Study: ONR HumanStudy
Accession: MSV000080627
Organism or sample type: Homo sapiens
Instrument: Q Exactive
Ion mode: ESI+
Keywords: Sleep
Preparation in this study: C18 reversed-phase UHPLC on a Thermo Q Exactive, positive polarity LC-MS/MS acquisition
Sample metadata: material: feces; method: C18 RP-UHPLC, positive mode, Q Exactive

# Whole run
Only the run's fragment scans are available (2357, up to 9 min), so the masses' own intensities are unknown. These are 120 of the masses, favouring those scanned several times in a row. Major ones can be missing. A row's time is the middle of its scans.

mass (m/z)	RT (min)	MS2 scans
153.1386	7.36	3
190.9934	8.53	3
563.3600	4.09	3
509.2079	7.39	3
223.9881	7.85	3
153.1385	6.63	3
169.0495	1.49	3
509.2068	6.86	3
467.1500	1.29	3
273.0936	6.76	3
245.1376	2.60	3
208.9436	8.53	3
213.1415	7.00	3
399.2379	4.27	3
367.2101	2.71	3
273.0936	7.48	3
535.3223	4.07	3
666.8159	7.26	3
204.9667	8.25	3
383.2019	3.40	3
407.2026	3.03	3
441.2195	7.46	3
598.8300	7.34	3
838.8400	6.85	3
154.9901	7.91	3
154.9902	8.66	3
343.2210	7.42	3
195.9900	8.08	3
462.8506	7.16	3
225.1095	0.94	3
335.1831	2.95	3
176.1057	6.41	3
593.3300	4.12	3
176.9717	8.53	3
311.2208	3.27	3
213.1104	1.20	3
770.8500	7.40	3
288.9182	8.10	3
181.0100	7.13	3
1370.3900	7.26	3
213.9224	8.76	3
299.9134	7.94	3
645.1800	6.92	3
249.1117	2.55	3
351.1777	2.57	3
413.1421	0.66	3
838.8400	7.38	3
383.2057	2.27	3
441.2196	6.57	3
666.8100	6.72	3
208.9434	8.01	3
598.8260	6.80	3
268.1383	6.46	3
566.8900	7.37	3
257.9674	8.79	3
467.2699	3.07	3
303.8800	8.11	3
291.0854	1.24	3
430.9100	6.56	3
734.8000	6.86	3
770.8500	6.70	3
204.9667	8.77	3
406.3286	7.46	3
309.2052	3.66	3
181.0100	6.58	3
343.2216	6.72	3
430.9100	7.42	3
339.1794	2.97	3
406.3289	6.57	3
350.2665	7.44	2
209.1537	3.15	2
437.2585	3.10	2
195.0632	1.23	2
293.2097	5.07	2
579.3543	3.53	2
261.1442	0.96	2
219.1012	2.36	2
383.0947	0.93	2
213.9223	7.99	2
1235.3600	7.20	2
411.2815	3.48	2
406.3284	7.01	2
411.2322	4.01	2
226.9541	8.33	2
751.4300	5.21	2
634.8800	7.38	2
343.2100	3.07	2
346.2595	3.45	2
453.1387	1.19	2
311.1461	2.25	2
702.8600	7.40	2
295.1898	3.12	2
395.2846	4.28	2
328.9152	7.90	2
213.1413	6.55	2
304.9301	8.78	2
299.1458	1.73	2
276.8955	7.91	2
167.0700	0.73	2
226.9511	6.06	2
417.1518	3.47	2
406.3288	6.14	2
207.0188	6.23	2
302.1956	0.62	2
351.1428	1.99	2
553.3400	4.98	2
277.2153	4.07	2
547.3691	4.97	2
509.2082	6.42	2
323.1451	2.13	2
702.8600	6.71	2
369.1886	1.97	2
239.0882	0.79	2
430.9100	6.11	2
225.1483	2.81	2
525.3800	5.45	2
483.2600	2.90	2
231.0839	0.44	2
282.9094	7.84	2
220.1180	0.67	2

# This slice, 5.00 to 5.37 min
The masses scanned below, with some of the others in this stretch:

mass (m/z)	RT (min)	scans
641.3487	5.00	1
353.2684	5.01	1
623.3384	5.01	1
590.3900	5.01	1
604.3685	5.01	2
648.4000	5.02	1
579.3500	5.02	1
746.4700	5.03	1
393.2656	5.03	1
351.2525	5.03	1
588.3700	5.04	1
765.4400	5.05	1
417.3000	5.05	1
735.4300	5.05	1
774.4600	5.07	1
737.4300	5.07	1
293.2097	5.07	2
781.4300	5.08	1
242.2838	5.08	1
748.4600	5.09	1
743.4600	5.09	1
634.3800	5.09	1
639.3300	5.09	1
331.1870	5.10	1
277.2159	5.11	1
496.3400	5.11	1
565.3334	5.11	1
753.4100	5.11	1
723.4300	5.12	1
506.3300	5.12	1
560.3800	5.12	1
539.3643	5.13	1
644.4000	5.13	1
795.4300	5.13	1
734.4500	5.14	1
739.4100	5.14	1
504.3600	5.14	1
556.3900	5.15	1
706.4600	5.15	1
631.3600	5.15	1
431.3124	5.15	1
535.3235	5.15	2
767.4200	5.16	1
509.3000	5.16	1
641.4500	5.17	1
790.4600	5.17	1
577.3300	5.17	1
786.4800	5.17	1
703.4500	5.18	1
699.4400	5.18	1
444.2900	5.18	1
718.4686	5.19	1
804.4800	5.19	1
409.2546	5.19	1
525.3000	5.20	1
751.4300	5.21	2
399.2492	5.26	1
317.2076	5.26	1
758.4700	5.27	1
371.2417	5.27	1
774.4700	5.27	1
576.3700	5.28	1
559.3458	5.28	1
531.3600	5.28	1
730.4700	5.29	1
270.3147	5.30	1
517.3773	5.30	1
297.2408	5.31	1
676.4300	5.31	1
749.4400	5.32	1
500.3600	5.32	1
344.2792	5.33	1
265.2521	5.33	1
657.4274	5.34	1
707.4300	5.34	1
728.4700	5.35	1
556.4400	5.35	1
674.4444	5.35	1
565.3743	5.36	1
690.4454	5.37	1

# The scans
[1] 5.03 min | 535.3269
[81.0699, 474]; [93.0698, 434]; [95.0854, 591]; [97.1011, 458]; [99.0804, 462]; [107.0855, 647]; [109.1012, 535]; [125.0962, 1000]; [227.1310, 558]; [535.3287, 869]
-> Small ions: 109.1012 C8H13+, 107.0855 C8H11+, 97.1011 C7H13+, 95.0854 C7H11+, 93.0698 C7H9+, 81.0699 C6H9+.

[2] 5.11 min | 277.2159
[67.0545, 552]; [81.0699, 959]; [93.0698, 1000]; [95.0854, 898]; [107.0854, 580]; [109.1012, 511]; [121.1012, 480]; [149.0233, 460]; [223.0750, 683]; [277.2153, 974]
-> Ion formula C18H29O2+; adduct and structure open. Estimated probability 1.00.
Peaks: 277.2153 C18H29O2+ (precursor); 109.1012 C8H13+ (loss of C10H16O2); 107.0854 C8H11+ (loss of C10H18O2); 95.0854 C7H11+ (loss of C11H18O2); 93.0698 C7H9+ (loss of C11H20O2); 81.0699 C6H9+ (loss of C12H20O2); 67.0545 C5H7+

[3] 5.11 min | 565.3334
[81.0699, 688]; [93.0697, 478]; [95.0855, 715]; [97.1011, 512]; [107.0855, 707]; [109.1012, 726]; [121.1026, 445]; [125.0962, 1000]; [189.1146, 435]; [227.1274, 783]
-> Small ions: 109.1012 C8H13+, 107.0855 C8H11+, 97.1011 C7H13+, 95.0855 C7H11+, 93.0697 C7H9+, 81.0699 C6H9+.

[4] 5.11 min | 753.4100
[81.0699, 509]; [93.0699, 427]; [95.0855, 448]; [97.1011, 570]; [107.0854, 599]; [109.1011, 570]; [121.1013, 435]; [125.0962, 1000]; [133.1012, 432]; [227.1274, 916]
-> Small ions: 133.1012 C10H13+, 109.1011 C8H13+, 107.0854 C8H11+, 97.1011 C7H13+, 95.0855 C7H11+, 93.0699 C7H9+, 81.0699 C6H9+.

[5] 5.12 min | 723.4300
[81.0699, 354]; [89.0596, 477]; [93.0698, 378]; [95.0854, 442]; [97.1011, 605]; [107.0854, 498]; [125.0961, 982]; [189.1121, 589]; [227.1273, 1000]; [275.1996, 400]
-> Small ions: 107.0854 C8H11+, 97.1011 C7H13+, 95.0854 C7H11+, 93.0698 C7H9+, 89.0596 C4H9O2+, 81.0699 C6H9+. Often a marker: 89.0596 (polyethylene glycol unit); isomers are possible. Tentative formulas, best first: C39H63O12+ 0.17.

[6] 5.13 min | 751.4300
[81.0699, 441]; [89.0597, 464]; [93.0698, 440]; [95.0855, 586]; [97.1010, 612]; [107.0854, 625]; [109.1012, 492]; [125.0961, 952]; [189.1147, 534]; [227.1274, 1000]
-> Small ions: 109.1012 C8H13+, 107.0854 C8H11+, 97.1010 C7H13+, 95.0855 C7H11+, 93.0698 C7H9+, 89.0597 C4H9O2+, 81.0699 C6H9+. Often a marker: 89.0597 (polyethylene glycol unit); isomers are possible.

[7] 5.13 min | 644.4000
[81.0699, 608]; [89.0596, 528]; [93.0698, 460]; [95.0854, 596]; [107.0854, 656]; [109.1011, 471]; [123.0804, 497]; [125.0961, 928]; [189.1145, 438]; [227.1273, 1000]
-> Small ions: 109.1011 C8H13+, 107.0854 C8H11+, 95.0854 C7H11+, 93.0698 C7H9+, 89.0596 C4H9O2+, 81.0699 C6H9+. Often a marker: 89.0596 (polyethylene glycol unit); isomers are possible. Tentative formulas, best first: C33H58NO11+ 0.15.

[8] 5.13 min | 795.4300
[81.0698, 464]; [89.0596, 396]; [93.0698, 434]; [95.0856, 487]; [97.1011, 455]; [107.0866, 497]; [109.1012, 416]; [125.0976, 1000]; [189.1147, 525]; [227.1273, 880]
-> Small ions: 109.1012 C8H13+, 107.0866 C8H11+, 97.1011 C7H13+, 95.0856 C7H11+, 93.0698 C7H9+, 89.0596 C4H9O2+, 81.0698 C6H9+. Often a marker: 89.0596 (polyethylene glycol unit); isomers are possible.

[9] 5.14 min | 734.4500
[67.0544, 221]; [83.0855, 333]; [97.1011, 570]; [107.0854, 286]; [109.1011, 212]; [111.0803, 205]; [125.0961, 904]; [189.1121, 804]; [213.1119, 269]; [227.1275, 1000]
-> Small ions: 109.1011 C8H13+, 107.0854 C8H11+, 97.1011 C7H13+, 83.0855 C6H11+, 67.0544 C5H7+. Tentative formulas, best first: C40H64NO11+ 0.08.

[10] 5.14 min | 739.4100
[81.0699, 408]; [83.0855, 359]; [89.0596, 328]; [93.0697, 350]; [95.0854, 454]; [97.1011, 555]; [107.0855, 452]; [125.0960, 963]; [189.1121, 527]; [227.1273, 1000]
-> Small ions: 107.0855 C8H11+, 97.1011 C7H13+, 95.0854 C7H11+, 93.0697 C7H9+, 89.0596 C4H9O2+, 83.0855 C6H11+, 81.0699 C6H9+. Often a marker: 89.0596 (polyethylene glycol unit); isomers are possible.

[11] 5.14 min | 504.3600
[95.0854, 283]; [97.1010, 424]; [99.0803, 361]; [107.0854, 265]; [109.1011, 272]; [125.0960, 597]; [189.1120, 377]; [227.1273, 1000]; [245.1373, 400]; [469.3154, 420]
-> Small ions: 109.1011 C8H13+, 107.0854 C8H11+, 97.1010 C7H13+, 95.0854 C7H11+.

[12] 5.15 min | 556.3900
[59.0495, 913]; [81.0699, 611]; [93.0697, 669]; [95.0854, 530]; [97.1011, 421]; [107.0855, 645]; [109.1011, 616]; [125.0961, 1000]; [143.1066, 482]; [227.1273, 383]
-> Small ions: 109.1011 C8H13+, 107.0855 C8H11+, 97.1011 C7H13+, 95.0854 C7H11+, 93.0697 C7H9+, 81.0699 C6H9+, 59.0495 C3H7O+.

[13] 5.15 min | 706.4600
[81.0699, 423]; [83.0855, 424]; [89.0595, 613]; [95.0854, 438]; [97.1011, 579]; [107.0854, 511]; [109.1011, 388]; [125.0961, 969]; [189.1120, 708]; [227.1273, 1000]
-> Small ions: 109.1011 C8H13+, 107.0854 C8H11+, 97.1011 C7H13+, 95.0854 C7H11+, 89.0595 C4H9O2+, 83.0855 C6H11+, 81.0699 C6H9+. Often a marker: 89.0595 (polyethylene glycol unit); isomers are possible.

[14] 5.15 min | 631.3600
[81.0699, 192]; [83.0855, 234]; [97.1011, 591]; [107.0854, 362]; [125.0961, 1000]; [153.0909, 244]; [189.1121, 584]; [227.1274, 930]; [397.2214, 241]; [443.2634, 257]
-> Small ions: 107.0854 C8H11+, 97.1011 C7H13+, 83.0855 C6H11+, 81.0699 C6H9+.

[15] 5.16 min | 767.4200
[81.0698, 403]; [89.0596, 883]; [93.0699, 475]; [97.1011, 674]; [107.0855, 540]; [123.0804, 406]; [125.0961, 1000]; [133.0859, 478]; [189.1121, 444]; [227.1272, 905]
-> Likely formula C38H64O14 ([M+Na]+, ion C38H64NaO14+). Another ion of the same compound would help confirm this. Estimated probability 0.82.
Peaks: 189.1121 C9H17O4+; 133.0859 C6H13O3+; 107.0855 C8H11+; 97.1011 C7H13+; 93.0699 C7H9+; 89.0596 C4H9O2+; 81.0698 C6H9+

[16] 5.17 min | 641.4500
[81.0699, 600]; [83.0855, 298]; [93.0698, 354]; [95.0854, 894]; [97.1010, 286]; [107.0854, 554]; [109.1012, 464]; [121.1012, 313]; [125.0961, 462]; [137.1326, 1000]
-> Small ions: 137.1326 C10H17+, 109.1012 C8H13+, 107.0854 C8H11+, 97.1010 C7H13+, 95.0854 C7H11+, 93.0698 C7H9+, 83.0855 C6H11+, 81.0699 C6H9+. Tentative formulas, best first: C32H65O12+ 0.11.

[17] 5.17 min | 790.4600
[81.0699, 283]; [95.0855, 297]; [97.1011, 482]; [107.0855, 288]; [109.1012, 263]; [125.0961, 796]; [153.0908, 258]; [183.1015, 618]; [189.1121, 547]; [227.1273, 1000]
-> Small ions: 109.1012 C8H13+, 107.0855 C8H11+, 97.1011 C7H13+, 95.0855 C7H11+, 81.0699 C6H9+.

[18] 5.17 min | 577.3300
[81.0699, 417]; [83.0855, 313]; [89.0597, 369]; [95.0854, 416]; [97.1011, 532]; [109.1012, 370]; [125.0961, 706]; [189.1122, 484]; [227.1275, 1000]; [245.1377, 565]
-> Best ion formula, uncertain: C30H51NaO7P+. Another ion of the same compound would help confirm this. Estimated probability 0.52.
Peaks: 227.1275 C12H19O4+; 189.1122 C9H17O4+; 109.1012 C8H13+; 97.1011 C7H13+; 95.0854 C7H11+; 83.0855 C6H11+; 81.0699 C6H9+

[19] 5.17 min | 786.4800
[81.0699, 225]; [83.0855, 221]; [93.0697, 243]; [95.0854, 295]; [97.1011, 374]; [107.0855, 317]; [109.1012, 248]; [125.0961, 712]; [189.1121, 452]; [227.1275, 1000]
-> Small ions: 109.1012 C8H13+, 107.0855 C8H11+, 97.1011 C7H13+, 95.0854 C7H11+, 93.0697 C7H9+, 83.0855 C6H11+, 81.0699 C6H9+.

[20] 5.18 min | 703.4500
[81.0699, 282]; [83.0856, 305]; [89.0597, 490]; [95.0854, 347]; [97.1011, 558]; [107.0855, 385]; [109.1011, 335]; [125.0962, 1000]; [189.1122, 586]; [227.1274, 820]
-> Small ions: 109.1011 C8H13+, 107.0855 C8H11+, 97.1011 C7H13+, 95.0854 C7H11+, 89.0597 C4H9O2+, 83.0856 C6H11+, 81.0699 C6H9+. Often a marker: 89.0597 (polyethylene glycol unit); isomers are possible.

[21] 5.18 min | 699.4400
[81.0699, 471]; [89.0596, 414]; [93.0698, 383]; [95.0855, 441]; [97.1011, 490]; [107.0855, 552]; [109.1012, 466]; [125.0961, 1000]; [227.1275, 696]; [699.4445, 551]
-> Small ions: 109.1012 C8H13+, 107.0855 C8H11+, 97.1011 C7H13+, 95.0855 C7H11+, 93.0698 C7H9+, 89.0596 C4H9O2+, 81.0699 C6H9+. Often a marker: 89.0596 (polyethylene glycol unit); isomers are possible.

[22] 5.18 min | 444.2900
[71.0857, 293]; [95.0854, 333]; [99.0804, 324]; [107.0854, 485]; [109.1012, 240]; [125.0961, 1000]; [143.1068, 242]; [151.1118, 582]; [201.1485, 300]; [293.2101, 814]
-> Small ions: 109.1012 C8H13+, 107.0854 C8H11+, 95.0854 C7H11+, 71.0857 C5H11+.

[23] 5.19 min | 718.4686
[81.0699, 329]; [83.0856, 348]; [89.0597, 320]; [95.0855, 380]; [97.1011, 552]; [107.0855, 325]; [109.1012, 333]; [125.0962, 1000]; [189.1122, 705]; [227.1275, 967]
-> Small ions: 109.1012 C8H13+, 107.0855 C8H11+, 97.1011 C7H13+, 95.0855 C7H11+, 89.0597 C4H9O2+, 83.0856 C6H11+, 81.0699 C6H9+. Often a marker: 89.0597 (polyethylene glycol unit); isomers are possible.

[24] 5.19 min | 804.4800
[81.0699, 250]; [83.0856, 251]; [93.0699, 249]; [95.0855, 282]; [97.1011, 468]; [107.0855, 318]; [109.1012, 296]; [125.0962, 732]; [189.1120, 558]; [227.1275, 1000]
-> Small ions: 109.1012 C8H13+, 107.0855 C8H11+, 97.1011 C7H13+, 95.0855 C7H11+, 93.0699 C7H9+, 83.0856 C6H11+, 81.0699 C6H9+.

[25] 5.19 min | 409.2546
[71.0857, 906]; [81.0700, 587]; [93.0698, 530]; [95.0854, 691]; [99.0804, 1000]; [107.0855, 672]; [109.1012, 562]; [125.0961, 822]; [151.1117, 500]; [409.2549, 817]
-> Small ions: 109.1012 C8H13+, 107.0855 C8H11+, 95.0854 C7H11+, 93.0698 C7H9+, 81.0700 C6H9+, 71.0857 C5H11+. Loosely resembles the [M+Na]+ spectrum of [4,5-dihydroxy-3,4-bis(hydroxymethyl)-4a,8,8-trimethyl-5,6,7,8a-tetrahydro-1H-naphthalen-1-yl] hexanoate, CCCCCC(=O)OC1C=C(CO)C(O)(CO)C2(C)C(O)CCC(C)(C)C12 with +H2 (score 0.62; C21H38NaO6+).

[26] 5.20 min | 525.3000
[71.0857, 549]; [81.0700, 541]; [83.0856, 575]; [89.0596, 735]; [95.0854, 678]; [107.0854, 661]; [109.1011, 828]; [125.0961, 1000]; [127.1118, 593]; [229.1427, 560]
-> Small ions: 109.1011 C8H13+, 107.0854 C8H11+, 95.0854 C7H11+, 89.0596 C4H9O2+, 83.0856 C6H11+, 81.0700 C6H9+, 71.0857 C5H11+. Often a marker: 89.0596 (polyethylene glycol unit); isomers are possible.

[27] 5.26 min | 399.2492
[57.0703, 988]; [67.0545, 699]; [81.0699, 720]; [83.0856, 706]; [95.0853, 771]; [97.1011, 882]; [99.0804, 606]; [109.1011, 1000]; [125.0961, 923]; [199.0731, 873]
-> Tentatively Tri(butoxyethyl)phosphate, CCCCOCCOP(=O)(OCCOCCCC)OCCOCCCC (C18H39O7P, [M+H]+). A better scan would help confirm this. Estimated probability 0.60.
Candidates for C18H39O7P [M+H]+, with the chance of each: 60% Tri(butoxyethyl)phosphate, CCCCOCCOP(=O)(OCCOCCCC)OCCOCCCC; 4% tris[2-(2-methylpropoxy)ethyl] phosphate, CC(C)COCCOP(=O)(OCCOCC(C)C)OCCOCC(C)C; 3% tris(2-butan-2-yloxyethyl) phosphate, CCC(C)OCCOP(=O)(OCCOC(C)CC)OCCOC(C)CC; 33% other
Peaks: 199.0731 C6H16O5P+; 109.1011 C8H13+; 99.0804 C6H11O+; 97.1011 C7H13+; 95.0853 C7H11+; 83.0856 C6H11+; 81.0699 C6H9+; 67.0545 C5H7+; 57.0703 C4H9+

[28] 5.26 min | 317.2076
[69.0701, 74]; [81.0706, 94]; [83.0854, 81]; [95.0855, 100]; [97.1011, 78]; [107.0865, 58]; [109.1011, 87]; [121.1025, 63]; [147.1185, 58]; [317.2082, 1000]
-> Best ion formula, uncertain: C18H30NaO3+. Another ion of the same compound would help confirm this. Estimated probability 0.84.
Peaks: 317.2082 C18H30NaO3+ (precursor); 109.1011 C8H13+; 107.0865 C8H11+; 97.1011 C7H13+; 95.0855 C7H11+; 83.0854 C6H11+; 81.0706 C6H9+; 69.0701 C5H9+

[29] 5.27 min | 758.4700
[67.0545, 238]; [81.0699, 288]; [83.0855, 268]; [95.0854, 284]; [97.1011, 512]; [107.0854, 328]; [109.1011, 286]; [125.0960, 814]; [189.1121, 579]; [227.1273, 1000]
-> Small ions: 109.1011 C8H13+, 107.0854 C8H11+, 97.1011 C7H13+, 95.0854 C7H11+, 83.0855 C6H11+, 81.0699 C6H9+, 67.0545 C5H7+. Tentative formulas, best first: C39H68NO13+ 0.12.

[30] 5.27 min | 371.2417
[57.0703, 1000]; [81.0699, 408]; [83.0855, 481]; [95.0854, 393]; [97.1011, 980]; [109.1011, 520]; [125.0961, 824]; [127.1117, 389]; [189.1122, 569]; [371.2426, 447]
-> Best ion formula, uncertain: C20H35O6+. Estimated probability 0.88.
Peaks: 371.2426 C20H35O6+ (precursor); 189.1122 C9H17O4+ (loss of C11H18O2); 127.1117 C8H15O+; 109.1011 C8H13+; 97.1011 C7H13+; 95.0854 C7H11+; 83.0855 C6H11+; 81.0699 C6H9+; 57.0703 C4H9+

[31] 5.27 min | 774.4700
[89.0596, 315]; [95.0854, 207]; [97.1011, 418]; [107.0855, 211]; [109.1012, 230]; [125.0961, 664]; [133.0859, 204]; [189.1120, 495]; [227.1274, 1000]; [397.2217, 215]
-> Small ions: 109.1012 C8H13+, 107.0855 C8H11+, 97.1011 C7H13+, 95.0854 C7H11+, 89.0596 C4H9O2+. Often a marker: 89.0596 (polyethylene glycol unit); isomers are possible.

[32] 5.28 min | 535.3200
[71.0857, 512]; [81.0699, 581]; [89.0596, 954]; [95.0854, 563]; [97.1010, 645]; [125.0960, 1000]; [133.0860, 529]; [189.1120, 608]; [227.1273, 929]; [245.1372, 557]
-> Best ion formula, uncertain: C28H48NaO8+. Another ion of the same compound would help confirm this. Estimated probability 0.59.
Peaks: 189.1120 C9H17O4+; 97.1010 C7H13+; 95.0854 C7H11+; 81.0699 C6H9+; 71.0857 C5H11+

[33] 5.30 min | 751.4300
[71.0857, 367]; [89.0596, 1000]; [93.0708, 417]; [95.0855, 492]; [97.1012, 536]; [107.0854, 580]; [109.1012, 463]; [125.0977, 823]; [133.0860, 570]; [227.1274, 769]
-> Small ions: 109.1012 C8H13+, 107.0854 C8H11+, 97.1012 C7H13+, 95.0855 C7H11+, 93.0708 C7H9+, 89.0596 C4H9O2+, 71.0857 C5H11+. Often a marker: 89.0596 (polyethylene glycol unit); isomers are possible.

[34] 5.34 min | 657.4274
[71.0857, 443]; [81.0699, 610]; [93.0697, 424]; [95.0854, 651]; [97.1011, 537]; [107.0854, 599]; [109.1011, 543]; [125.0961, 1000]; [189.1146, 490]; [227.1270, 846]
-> Small ions: 109.1011 C8H13+, 107.0854 C8H11+, 97.1011 C7H13+, 95.0854 C7H11+, 93.0697 C7H9+, 81.0699 C6H9+, 71.0857 C5H11+.

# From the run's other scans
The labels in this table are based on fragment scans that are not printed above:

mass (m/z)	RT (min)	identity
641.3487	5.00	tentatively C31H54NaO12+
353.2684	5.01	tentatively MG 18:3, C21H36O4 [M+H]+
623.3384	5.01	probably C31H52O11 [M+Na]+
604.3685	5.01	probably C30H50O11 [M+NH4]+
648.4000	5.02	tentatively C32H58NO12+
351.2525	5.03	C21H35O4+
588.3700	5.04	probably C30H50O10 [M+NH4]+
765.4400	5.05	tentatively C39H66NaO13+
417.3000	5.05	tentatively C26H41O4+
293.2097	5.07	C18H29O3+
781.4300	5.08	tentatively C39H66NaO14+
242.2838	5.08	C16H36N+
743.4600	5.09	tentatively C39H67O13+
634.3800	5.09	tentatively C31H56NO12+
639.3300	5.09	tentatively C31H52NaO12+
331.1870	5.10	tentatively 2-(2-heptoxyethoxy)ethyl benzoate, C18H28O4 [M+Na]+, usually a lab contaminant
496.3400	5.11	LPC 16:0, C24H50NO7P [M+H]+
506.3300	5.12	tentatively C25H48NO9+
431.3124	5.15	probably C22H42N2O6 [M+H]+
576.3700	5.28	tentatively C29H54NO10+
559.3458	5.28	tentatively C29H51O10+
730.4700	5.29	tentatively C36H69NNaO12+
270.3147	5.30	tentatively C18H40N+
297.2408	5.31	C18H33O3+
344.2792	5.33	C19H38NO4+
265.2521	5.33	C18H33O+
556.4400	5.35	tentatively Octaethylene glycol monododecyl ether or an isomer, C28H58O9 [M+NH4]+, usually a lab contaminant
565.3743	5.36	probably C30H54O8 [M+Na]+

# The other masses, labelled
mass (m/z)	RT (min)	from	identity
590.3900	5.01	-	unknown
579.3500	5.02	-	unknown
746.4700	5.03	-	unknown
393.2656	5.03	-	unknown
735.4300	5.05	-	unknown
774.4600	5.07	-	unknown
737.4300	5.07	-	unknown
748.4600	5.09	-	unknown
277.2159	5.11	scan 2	C18H29O2+
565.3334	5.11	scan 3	unknown
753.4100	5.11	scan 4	unknown
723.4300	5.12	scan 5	unknown
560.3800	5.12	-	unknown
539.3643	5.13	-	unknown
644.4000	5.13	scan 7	unknown
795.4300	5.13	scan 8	unknown
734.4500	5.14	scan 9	unknown
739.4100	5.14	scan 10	unknown
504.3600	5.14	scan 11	unknown
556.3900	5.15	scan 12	unknown
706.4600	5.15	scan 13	unknown
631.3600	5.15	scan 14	unknown
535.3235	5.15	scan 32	tentatively C28H48NaO8+
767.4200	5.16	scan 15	probably C38H64O14 [M+Na]+
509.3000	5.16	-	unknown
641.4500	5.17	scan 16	unknown
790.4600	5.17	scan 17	unknown
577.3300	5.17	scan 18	tentatively C30H51NaO7P+
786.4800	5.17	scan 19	unknown
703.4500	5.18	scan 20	unknown
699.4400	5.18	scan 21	unknown
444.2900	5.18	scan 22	unknown
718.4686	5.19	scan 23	unknown
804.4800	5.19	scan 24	unknown
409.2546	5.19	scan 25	unknown
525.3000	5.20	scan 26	unknown
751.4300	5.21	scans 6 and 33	unknown
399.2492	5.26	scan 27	tentatively Tri(butoxyethyl)phosphate, C18H39O7P [M+H]+, usually a lab contaminant
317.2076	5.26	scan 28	tentatively C18H30NaO3+
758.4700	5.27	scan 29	unknown
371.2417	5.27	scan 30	tentatively C20H35O6+
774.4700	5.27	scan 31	unknown
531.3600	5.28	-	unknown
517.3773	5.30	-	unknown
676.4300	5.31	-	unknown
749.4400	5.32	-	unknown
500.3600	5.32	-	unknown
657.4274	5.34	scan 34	unknown
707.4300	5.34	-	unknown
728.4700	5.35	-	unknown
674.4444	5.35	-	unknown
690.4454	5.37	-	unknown